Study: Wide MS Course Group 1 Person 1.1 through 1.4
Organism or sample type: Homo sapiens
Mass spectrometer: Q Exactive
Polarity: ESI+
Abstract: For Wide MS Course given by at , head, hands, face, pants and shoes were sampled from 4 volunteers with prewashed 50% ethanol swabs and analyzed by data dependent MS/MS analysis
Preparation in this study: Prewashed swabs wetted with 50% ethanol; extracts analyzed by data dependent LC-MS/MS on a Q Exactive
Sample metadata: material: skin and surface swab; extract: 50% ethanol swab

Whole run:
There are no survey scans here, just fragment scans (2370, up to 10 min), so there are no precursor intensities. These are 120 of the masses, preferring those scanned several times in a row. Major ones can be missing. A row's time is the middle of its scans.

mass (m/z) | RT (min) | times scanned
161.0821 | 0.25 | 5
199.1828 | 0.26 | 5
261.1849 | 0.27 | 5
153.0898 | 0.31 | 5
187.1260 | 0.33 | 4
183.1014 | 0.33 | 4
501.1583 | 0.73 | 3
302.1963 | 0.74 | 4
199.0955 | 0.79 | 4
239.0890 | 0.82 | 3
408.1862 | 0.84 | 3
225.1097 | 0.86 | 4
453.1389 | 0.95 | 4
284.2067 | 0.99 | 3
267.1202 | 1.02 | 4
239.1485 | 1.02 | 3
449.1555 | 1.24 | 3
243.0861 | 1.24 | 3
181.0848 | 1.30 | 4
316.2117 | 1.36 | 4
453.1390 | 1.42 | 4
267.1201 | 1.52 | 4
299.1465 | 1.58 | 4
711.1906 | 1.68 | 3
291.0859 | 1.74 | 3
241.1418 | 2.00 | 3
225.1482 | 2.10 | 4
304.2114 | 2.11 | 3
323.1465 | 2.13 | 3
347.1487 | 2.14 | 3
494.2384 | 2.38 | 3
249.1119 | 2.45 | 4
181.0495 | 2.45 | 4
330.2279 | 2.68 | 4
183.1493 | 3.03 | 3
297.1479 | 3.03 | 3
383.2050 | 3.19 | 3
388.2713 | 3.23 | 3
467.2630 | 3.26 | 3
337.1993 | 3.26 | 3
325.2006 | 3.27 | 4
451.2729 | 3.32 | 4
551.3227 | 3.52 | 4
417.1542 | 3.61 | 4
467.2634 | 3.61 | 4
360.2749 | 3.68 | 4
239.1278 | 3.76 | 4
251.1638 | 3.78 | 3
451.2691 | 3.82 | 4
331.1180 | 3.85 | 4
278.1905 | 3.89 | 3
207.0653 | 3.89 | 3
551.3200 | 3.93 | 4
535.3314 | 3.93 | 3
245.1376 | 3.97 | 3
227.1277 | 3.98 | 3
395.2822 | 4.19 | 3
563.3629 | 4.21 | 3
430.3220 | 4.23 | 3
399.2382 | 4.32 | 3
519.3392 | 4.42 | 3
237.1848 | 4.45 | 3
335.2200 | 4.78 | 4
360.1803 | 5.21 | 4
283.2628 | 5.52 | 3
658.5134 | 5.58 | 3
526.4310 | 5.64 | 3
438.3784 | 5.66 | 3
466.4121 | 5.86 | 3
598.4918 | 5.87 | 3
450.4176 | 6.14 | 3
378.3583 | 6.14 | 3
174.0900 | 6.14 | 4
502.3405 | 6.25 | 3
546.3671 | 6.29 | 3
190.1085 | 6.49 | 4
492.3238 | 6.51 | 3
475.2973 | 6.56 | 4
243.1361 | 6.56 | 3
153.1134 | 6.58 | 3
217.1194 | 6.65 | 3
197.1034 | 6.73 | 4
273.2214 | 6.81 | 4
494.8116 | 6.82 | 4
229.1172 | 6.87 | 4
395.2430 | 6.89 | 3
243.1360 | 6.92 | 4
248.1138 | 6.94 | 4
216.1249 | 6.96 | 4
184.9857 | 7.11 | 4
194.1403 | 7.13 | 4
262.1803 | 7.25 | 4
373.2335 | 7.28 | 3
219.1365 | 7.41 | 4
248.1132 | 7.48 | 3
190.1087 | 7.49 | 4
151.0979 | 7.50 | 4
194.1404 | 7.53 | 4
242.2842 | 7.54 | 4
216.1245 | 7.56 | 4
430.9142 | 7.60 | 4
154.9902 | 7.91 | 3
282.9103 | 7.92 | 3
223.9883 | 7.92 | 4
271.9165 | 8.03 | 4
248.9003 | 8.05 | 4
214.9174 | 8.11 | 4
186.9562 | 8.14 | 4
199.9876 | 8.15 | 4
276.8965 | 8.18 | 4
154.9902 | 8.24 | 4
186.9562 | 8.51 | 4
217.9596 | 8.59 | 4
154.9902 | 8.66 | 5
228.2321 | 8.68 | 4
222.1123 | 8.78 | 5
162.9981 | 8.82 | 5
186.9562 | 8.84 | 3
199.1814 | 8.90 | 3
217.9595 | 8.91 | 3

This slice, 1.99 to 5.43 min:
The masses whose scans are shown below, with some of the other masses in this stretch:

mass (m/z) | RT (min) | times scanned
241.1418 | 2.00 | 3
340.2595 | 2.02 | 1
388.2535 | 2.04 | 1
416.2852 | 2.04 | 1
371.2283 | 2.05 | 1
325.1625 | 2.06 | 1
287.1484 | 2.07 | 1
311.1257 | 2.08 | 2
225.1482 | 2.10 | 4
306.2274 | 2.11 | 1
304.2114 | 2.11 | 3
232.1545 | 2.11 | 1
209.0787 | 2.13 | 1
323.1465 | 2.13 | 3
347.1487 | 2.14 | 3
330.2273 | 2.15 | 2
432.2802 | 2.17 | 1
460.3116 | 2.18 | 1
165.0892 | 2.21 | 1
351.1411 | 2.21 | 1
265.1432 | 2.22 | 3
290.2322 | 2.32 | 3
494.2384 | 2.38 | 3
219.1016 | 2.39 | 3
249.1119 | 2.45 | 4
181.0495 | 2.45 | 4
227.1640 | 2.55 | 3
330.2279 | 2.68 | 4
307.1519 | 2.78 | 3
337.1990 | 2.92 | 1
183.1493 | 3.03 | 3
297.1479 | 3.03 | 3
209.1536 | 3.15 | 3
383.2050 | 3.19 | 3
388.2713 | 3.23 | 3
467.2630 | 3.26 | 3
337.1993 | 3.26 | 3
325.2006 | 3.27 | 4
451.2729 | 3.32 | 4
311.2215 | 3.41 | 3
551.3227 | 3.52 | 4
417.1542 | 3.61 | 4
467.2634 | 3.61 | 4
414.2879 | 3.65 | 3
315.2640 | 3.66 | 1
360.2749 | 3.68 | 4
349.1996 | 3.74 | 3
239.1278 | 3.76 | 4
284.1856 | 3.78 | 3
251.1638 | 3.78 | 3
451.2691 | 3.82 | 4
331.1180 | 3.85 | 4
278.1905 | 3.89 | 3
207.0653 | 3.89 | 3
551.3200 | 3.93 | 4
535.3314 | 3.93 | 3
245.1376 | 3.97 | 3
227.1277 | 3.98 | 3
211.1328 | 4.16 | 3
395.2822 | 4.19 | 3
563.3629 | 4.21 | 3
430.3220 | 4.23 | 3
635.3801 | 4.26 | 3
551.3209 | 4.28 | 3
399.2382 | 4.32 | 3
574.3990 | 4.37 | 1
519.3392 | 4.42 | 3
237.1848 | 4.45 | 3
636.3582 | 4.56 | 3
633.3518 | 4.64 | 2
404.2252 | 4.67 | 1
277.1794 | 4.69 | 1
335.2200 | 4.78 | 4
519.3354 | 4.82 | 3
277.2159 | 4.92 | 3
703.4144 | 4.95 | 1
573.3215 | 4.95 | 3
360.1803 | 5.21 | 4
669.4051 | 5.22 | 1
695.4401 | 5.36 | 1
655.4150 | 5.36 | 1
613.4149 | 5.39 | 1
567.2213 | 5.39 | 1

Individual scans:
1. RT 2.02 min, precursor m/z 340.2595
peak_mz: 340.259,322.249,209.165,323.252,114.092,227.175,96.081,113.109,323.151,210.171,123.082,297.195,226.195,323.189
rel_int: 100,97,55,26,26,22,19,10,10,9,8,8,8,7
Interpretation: Ion C18H34N3O3+, likely [M+H]+ of C18H33N3O3; structure open. A better scan would help confirm this. Confidence 0.84.
Ranked candidates: O=C1CCCCCNC(=O)CCCCCNC(=O)CCCCCN1 as [M+H]+ 38% | 6-[6-(6-aminohexanoylamino)hexanoylamino]hexanoic acid, NCCCCCC(=O)NCCCCCC(=O)NCCCCCC(=O)O as [M+H-H2O]+ 7% | not listed 55%
Annotated peaks: m/z 340.259 C18H34N3O3+ (precursor) | m/z 322.249 C18H32N3O2+ (loss of H2O) | m/z 227.175 C12H23N2O2+ | m/z 209.165 C12H21N2O+ | m/z 114.092 C6H12NO+ | m/z 96.081 C6H10N+

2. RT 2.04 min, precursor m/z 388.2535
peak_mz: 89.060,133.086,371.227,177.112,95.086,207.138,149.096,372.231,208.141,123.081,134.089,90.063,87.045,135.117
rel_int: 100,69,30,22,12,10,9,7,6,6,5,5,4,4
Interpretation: [M+NH4]+ of C16H34O9, probably Octaethylene glycol, OCCOCCOCCOCCOCCOCCOCCOCCO. Confidence 0.87.
Ranked candidates for C16H34O9 [M+NH4]+: Octaethylene glycol, OCCOCCOCCOCCOCCOCCOCCOCCO 87% | not listed 13%
Annotated peaks: m/z 371.227 C16H35O9+ (loss of NH3) | m/z 207.138 C13H19O2+ | m/z 177.112 C8H17O4+ from *CCOCCOCCOCCO | m/z 149.096 C10H13O+ | m/z 133.086 C6H13O3+ from *CCOCCOCCO | m/z 95.086 C7H11+ | m/z 89.060 C4H9O2+ from *CCOCCO

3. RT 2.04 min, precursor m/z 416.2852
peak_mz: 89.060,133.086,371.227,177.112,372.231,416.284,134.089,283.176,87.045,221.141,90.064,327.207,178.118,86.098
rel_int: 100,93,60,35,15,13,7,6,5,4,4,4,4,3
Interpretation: Ion C18H42NO9+, likely [M+NH4]+ of C18H38O9; structure open. Confidence 0.84. Class: Organooxygen compounds.
Ranked candidates for C18H38O9 [M+NH4]+: 3,6,9,12,15,18,21,24-octaoxahexacosan-1-ol, CCOCCOCCOCCOCCOCCOCCOCCOCCO 41% | not listed 59%
Annotated peaks: m/z 416.284 C18H42NO9+ (precursor) | m/z 371.227 C16H35O9+ (loss of C2H7N) | m/z 283.176 C12H27O7+ | m/z 177.112 C8H17O4+ | m/z 133.086 C6H13O3+ | m/z 89.060 C4H9O2+

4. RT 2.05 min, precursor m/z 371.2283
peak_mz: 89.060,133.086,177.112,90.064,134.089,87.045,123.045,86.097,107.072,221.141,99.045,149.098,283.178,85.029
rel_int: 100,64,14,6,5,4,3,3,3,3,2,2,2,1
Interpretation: Elutes with scan 2, and the two masses fit one molecule, C16H34O9, as [M+NH4]+ there and [M+H]+ here. That would make the ion C16H35O9+.
Annotated peaks: m/z 177.112 C8H17O4+ | m/z 133.086 C6H13O3+ | m/z 89.060 C4H9O2+

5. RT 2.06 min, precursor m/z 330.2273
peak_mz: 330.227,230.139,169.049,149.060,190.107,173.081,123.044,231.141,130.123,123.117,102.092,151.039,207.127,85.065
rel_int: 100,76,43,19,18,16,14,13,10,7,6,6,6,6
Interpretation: Ion C17H32NO5+, likely [M+H]+ of C17H31NO5; structure open. A better scan would help confirm this. Confidence 0.75.
Ranked candidates for C17H31NO5 [M+H]+: CCOC(=O)CCC(=O)OCCN1C(C)(C)CC(O)CC1(C)C (in silico) 11% | CCOC(=O)CCC(=O)OC(C)N1C(C)(C)CC(O)CC1(C)C 6% | not listed 83%
Annotated peaks: m/z 330.227 C17H32NO5+ (precursor) | m/z 230.139 C11H20NO4+ | m/z 190.107 C8H16NO4+ | m/z 173.081 C8H13O4+ | m/z 169.049 C8H9O4+ | m/z 151.039 C8H7O3+ | m/z 149.060 C9H9O2+ | m/z 130.123 C7H16NO+ | m/z 123.117 C9H15+ | m/z 123.044 C7H7O2+ | m/z 102.092 C5H12NO+ | m/z 85.065 C5H9O+

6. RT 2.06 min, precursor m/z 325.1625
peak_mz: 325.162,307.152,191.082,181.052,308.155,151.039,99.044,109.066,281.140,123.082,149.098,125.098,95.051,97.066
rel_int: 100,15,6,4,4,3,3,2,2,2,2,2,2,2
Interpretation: Tentative composition C15H26NaO6+. A better scan would help confirm this.

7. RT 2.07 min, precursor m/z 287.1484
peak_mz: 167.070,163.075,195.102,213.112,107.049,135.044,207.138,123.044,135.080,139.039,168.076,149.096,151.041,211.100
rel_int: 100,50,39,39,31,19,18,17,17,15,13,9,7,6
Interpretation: Ion C14H23O6+, likely [M+H]+ of C14H22O6; structure open. Confidence 0.88.
Ranked candidates for C14H22O6 [M+H]+: COc1cc(CCCO)cc(OC)c1OC(CO)CO 14% | not listed 86%
Annotated peaks: m/z 213.112 C11H17O4+ (loss of C3H6O2) | m/z 207.138 C13H19O2+ (loss of CH4O4) | m/z 195.102 C11H15O3+ (loss of C3H8O3) | m/z 167.070 C9H11O3+ | m/z 149.096 C10H13O+ | m/z 139.039 C7H7O3+ | m/z 135.044 C8H7O2+ | m/z 123.044 C7H7O2+ | m/z 107.049 C7H7O+

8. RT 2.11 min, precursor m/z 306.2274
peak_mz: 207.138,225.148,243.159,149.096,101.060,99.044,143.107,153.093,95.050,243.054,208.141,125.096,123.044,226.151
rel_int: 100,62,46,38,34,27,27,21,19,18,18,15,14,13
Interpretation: Ion C15H32NO5+, likely [M+NH4]+ of C15H28O5; structure open. A better scan would help confirm this. Confidence 0.82.
Annotated peaks: m/z 243.159 C13H23O4+ | m/z 225.148 C13H21O3+ | m/z 207.138 C13H19O2+ | m/z 149.096 C10H13O+ | m/z 143.107 C8H15O2+ | m/z 123.044 C7H7O2+ | m/z 101.060 C5H9O2+ | m/z 99.044 C5H7O2+ | m/z 95.050 C6H7O+

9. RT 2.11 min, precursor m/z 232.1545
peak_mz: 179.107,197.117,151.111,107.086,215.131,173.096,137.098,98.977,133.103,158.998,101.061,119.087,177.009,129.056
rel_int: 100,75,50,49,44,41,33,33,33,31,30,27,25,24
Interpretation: Ion formula C11H22NO4+; adduct and structure open. A better scan would help confirm this.

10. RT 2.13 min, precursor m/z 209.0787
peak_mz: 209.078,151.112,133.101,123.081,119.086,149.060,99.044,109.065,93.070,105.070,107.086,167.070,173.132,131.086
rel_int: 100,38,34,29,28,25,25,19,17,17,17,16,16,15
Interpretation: By mass alone: 109.065 C7H9O+, 107.086 C8H11+, 99.044 C5H7O2+, 93.070 C7H9+. No confident formula. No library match.

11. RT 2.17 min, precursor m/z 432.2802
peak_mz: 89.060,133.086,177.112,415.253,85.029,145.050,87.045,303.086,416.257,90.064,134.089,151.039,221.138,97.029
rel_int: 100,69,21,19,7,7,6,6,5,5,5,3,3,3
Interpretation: [M+NH4]+ of C18H38O10, probably Nonaethylene glycol, OCCOCCOCCOCCOCCOCCOCCOCCOCCO. Confidence 0.86. Class: Organooxygen compounds.
Ranked candidates for C18H38O10 [M+NH4]+: Nonaethylene glycol, OCCOCCOCCOCCOCCOCCOCCOCCOCCO 86% | not listed 14%
Annotated peaks: m/z 415.253 C18H39O10+ (loss of NH3) | m/z 177.112 C8H17O4+ from *CCOCCOCCOCCO | m/z 145.050 C6H9O4+ | m/z 133.086 C6H13O3+ from *CCOCCOCCO | m/z 89.060 C4H9O2+ from *CCOCCO | m/z 87.045 C4H7O2+ | m/z 85.029 C4H5O2+

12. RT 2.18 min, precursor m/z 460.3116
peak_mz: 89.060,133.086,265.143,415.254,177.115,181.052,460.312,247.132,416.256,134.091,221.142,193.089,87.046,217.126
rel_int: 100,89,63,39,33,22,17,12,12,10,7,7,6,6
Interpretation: Tentative composition C20H46NO10+. Confidence 0.85.
Annotated peaks: m/z 460.312 C20H46NO10+ (precursor) | m/z 415.254 C18H39O10+ (loss of C2H7N) | m/z 247.132 C15H19O3+ | m/z 177.115 C11H15NO+• | m/z 133.086 C6H13O3+ | m/z 89.060 C4H9O2+

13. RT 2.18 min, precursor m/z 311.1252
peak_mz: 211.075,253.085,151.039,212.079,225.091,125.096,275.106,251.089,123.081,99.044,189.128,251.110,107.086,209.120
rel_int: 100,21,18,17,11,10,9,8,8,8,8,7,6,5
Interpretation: By mass alone: 107.086 C8H11+, 99.044 C5H7O2+. No confident formula. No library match.

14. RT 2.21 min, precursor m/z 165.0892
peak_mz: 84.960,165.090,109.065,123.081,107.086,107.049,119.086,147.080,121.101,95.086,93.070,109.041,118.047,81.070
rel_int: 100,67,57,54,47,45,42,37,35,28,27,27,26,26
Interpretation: Ion formula C10H13O2+; adduct and structure open. Confidence 0.92.
Annotated peaks: m/z 165.090 C10H13O2+ (precursor) | m/z 147.080 C10H11O+ (loss of H2O) | m/z 119.086 C9H11+ (loss of CH2O2) | m/z 109.065 C7H9O+ (loss of C3H4O) | m/z 107.086 C8H11+ (loss of C2H2O2) | m/z 107.049 C7H7O+ (loss of C3H6O) | m/z 95.086 C7H11+ (loss of C3H2O2) | m/z 93.070 C7H9+ (loss of C3H4O2) | m/z 81.070 C6H9+ (loss of C4H4O2)

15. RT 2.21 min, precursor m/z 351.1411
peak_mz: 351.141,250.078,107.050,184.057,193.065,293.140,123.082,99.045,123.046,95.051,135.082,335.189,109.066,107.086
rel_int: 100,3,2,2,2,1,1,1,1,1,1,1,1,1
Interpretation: Tentative composition C16H24NaO7+.

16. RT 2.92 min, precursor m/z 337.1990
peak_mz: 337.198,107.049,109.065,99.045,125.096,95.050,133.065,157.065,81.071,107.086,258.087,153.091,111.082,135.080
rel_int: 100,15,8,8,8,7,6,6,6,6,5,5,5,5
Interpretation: By mass alone: 109.065 C7H9O+, 107.086 C8H11+, 107.049 C7H7O+, 99.045 C5H7O2+, 95.050 C6H7O+. No confident formula. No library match.

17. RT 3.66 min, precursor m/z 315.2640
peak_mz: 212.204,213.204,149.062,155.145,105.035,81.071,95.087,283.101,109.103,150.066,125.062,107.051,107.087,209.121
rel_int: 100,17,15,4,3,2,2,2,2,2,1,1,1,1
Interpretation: Ion formula C17H35N2O3+; adduct and structure open. A better scan would help confirm this. Some main peaks are unassigned, so the spectrum may be mixed.

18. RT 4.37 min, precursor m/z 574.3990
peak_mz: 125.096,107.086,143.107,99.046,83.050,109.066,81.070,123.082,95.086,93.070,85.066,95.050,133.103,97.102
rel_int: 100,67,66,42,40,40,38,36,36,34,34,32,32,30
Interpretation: By mass alone: 143.107 C8H15O2+, 107.086 C8H11+, 97.102 C7H13+, 95.086 C7H11+, 95.050 C6H7O+, 93.070 C7H9+, 83.050 C5H7O+, 81.070 C6H9+. No confident formula. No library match.

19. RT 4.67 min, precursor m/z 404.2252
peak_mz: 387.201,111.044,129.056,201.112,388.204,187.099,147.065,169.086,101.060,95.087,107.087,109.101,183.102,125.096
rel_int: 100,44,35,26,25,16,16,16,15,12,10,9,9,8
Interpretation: By mass alone: 111.044 C6H7O2+, 109.101 C8H13+, 101.060 C5H9O2+. No confident formula. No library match.

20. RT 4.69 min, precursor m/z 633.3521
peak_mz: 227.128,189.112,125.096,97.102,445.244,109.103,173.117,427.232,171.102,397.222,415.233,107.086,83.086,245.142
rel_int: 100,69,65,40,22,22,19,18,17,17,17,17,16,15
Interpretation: By mass alone: 173.117 C9H17O3+, 171.102 C9H15O3+, 107.086 C8H11+, 97.102 C7H13+, 83.086 C6H11+. No confident formula. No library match.

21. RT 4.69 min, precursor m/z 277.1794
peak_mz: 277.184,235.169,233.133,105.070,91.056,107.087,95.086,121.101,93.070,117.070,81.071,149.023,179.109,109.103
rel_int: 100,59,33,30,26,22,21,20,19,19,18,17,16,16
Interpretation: Neutral losses: C2H2O to 235.169. By mass alone: 117.070 C9H9+, 105.070 C8H9+, 95.086 C7H11+, 93.070 C7H9+. No confident formula. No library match.

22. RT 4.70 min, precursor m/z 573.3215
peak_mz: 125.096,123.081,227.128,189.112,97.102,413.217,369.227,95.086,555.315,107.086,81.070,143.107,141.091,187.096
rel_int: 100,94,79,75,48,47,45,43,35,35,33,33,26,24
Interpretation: By mass alone: 143.107 C8H15O2+, 141.091 C8H13O2+, 107.086 C8H11+, 97.102 C7H13+, 95.086 C7H11+, 81.070 C6H9+. No confident formula. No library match.

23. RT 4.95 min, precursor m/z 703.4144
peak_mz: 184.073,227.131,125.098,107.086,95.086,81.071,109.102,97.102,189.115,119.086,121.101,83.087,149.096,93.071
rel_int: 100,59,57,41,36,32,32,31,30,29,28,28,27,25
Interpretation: By mass alone: 149.096 C10H13O+, 119.086 C9H11+, 109.102 C8H13+, 107.086 C8H11+, 97.102 C7H13+, 95.086 C7H11+, 81.071 C6H9+. No confident formula. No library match.

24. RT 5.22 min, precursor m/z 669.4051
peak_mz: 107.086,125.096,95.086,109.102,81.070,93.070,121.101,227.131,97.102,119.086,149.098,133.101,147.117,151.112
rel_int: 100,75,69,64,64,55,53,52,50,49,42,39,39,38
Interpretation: By mass alone: 151.112 C10H15O+, 147.117 C11H15+, 133.101 C10H13+, 119.086 C9H11+, 109.102 C8H13+, 107.086 C8H11+, 97.102 C7H13+, 95.086 C7H11+, 93.070 C7H9+, 81.070 C6H9+. No confident formula. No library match.

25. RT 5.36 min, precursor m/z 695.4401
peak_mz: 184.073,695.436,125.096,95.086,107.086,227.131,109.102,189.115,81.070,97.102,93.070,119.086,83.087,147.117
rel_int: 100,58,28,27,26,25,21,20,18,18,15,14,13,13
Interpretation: By mass alone: 147.117 C11H15+, 119.086 C9H11+, 109.102 C8H13+, 107.086 C8H11+, 97.102 C7H13+, 95.086 C7H11+, 93.070 C7H9+, 81.070 C6H9+. No confident formula. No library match.

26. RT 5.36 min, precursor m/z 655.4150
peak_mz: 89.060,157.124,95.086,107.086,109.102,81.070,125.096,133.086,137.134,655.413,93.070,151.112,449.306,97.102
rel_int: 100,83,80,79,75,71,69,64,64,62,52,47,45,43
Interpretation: By mass alone: 151.112 C10H15O+, 133.086 C6H13O3+, 109.102 C8H13+, 107.086 C8H11+, 97.102 C7H13+, 95.086 C7H11+, 93.070 C7H9+, 89.060 C4H9O2+, 81.070 C6H9+. No confident formula. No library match.

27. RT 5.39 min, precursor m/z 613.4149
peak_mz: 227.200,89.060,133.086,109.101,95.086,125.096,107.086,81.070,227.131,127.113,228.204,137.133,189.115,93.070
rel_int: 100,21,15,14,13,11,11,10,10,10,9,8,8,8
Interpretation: By mass alone: 137.133 C10H17+, 133.086 C6H13O3+, 109.101 C8H13+, 107.086 C8H11+, 95.086 C7H11+, 93.070 C7H9+, 89.060 C4H9O2+, 81.070 C6H9+. No confident formula. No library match.

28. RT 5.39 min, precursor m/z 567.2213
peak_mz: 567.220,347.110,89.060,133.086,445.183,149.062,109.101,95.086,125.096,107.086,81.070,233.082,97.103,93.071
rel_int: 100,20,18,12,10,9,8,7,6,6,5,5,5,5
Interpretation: Tentative composition C29H36NaO10+. This ion alone may not settle the call. Confidence 0.76.
Annotated peaks: m/z 567.220 C29H36NaO10+ (precursor) | m/z 445.183 C22H30NaO8+ | m/z 347.110 C16H20NaO7+ | m/z 133.086 C6H13O3+ | m/z 109.101 C8H13+ | m/z 107.086 C8H11+ | m/z 95.086 C7H11+ | m/z 89.060 C4H9O2+ | m/z 81.070 C6H9+

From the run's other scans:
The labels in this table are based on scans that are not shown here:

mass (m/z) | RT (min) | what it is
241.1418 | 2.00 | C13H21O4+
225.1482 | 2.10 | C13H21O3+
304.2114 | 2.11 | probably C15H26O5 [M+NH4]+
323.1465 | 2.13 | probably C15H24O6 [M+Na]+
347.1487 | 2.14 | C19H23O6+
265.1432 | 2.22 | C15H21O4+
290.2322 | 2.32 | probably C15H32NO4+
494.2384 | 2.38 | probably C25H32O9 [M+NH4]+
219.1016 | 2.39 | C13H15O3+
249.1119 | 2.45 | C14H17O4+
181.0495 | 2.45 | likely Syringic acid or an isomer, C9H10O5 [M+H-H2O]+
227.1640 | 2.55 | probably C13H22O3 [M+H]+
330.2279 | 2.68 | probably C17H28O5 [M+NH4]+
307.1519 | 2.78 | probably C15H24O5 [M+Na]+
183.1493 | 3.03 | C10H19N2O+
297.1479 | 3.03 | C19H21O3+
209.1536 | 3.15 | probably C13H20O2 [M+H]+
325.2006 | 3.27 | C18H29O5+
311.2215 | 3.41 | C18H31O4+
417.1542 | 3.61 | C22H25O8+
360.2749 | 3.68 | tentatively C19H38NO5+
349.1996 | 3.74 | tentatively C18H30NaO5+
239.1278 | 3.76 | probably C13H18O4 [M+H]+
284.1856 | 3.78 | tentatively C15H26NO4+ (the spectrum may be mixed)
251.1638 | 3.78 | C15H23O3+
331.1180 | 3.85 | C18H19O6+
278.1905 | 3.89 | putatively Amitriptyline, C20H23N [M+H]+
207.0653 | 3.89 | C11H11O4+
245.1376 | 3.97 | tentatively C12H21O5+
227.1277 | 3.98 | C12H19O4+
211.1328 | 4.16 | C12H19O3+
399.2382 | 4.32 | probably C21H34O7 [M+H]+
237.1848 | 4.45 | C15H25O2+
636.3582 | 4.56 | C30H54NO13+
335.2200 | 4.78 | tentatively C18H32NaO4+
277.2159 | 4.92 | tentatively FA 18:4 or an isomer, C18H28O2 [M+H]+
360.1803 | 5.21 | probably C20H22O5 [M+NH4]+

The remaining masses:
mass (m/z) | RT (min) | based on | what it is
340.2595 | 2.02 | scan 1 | probably C18H33N3O3 [M+H]+
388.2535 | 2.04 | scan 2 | likely Octaethylene glycol, C16H34O9 [M+NH4]+, usually a lab contaminant
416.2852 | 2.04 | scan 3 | probably C18H38O9 [M+NH4]+, in a PEG-type series, so probably a contaminant
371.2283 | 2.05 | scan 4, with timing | probably [M+H]+ of the molecule that gives 388.2535 (likely Octaethylene glycol), usually a lab contaminant
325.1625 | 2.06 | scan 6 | tentatively C15H26NaO6+
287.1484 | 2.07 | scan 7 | probably C14H22O6 [M+H]+
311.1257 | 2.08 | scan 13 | unknown
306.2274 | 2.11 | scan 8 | probably C15H28O5 [M+NH4]+
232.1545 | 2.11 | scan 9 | probably C11H22NO4+
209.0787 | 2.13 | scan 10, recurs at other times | unknown (perhaps background, or a peak's tail)
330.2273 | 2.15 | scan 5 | probably C17H31NO5 [M+H]+
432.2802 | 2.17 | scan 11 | likely Nonaethylene glycol, C18H38O10 [M+NH4]+, usually a lab contaminant
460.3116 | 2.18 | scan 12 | tentatively C20H46NO10+, in a PEG-type series, so probably a contaminant
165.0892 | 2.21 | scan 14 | C10H13O2+
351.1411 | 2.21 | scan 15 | tentatively C16H24NaO7+
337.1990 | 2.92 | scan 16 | unknown
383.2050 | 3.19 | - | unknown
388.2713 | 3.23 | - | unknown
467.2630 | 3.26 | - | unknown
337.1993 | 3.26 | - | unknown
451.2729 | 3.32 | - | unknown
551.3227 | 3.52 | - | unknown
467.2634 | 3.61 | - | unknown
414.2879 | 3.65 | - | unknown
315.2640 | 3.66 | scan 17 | probably C17H35N2O3+ (the spectrum may be mixed)
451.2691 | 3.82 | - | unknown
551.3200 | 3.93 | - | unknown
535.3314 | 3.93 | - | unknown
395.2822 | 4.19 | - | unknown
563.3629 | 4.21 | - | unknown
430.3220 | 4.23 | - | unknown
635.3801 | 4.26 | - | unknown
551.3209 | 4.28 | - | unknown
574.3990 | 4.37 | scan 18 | unknown
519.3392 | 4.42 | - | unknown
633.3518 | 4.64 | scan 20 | unknown
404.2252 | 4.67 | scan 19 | unknown
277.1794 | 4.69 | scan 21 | unknown
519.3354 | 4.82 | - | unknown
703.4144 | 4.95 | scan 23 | unknown
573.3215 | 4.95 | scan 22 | unknown
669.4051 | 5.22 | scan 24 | unknown
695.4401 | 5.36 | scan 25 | unknown
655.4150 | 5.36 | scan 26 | unknown
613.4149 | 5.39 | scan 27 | unknown
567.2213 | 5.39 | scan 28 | tentatively C29H36NaO10+

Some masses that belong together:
- At 2.04 min, 2 masses probably come from one molecule, likely Octaethylene glycol (C16H34O9), usually a lab contaminant: 388.2535 [M+NH4]+ and 371.2283 [M+H]+.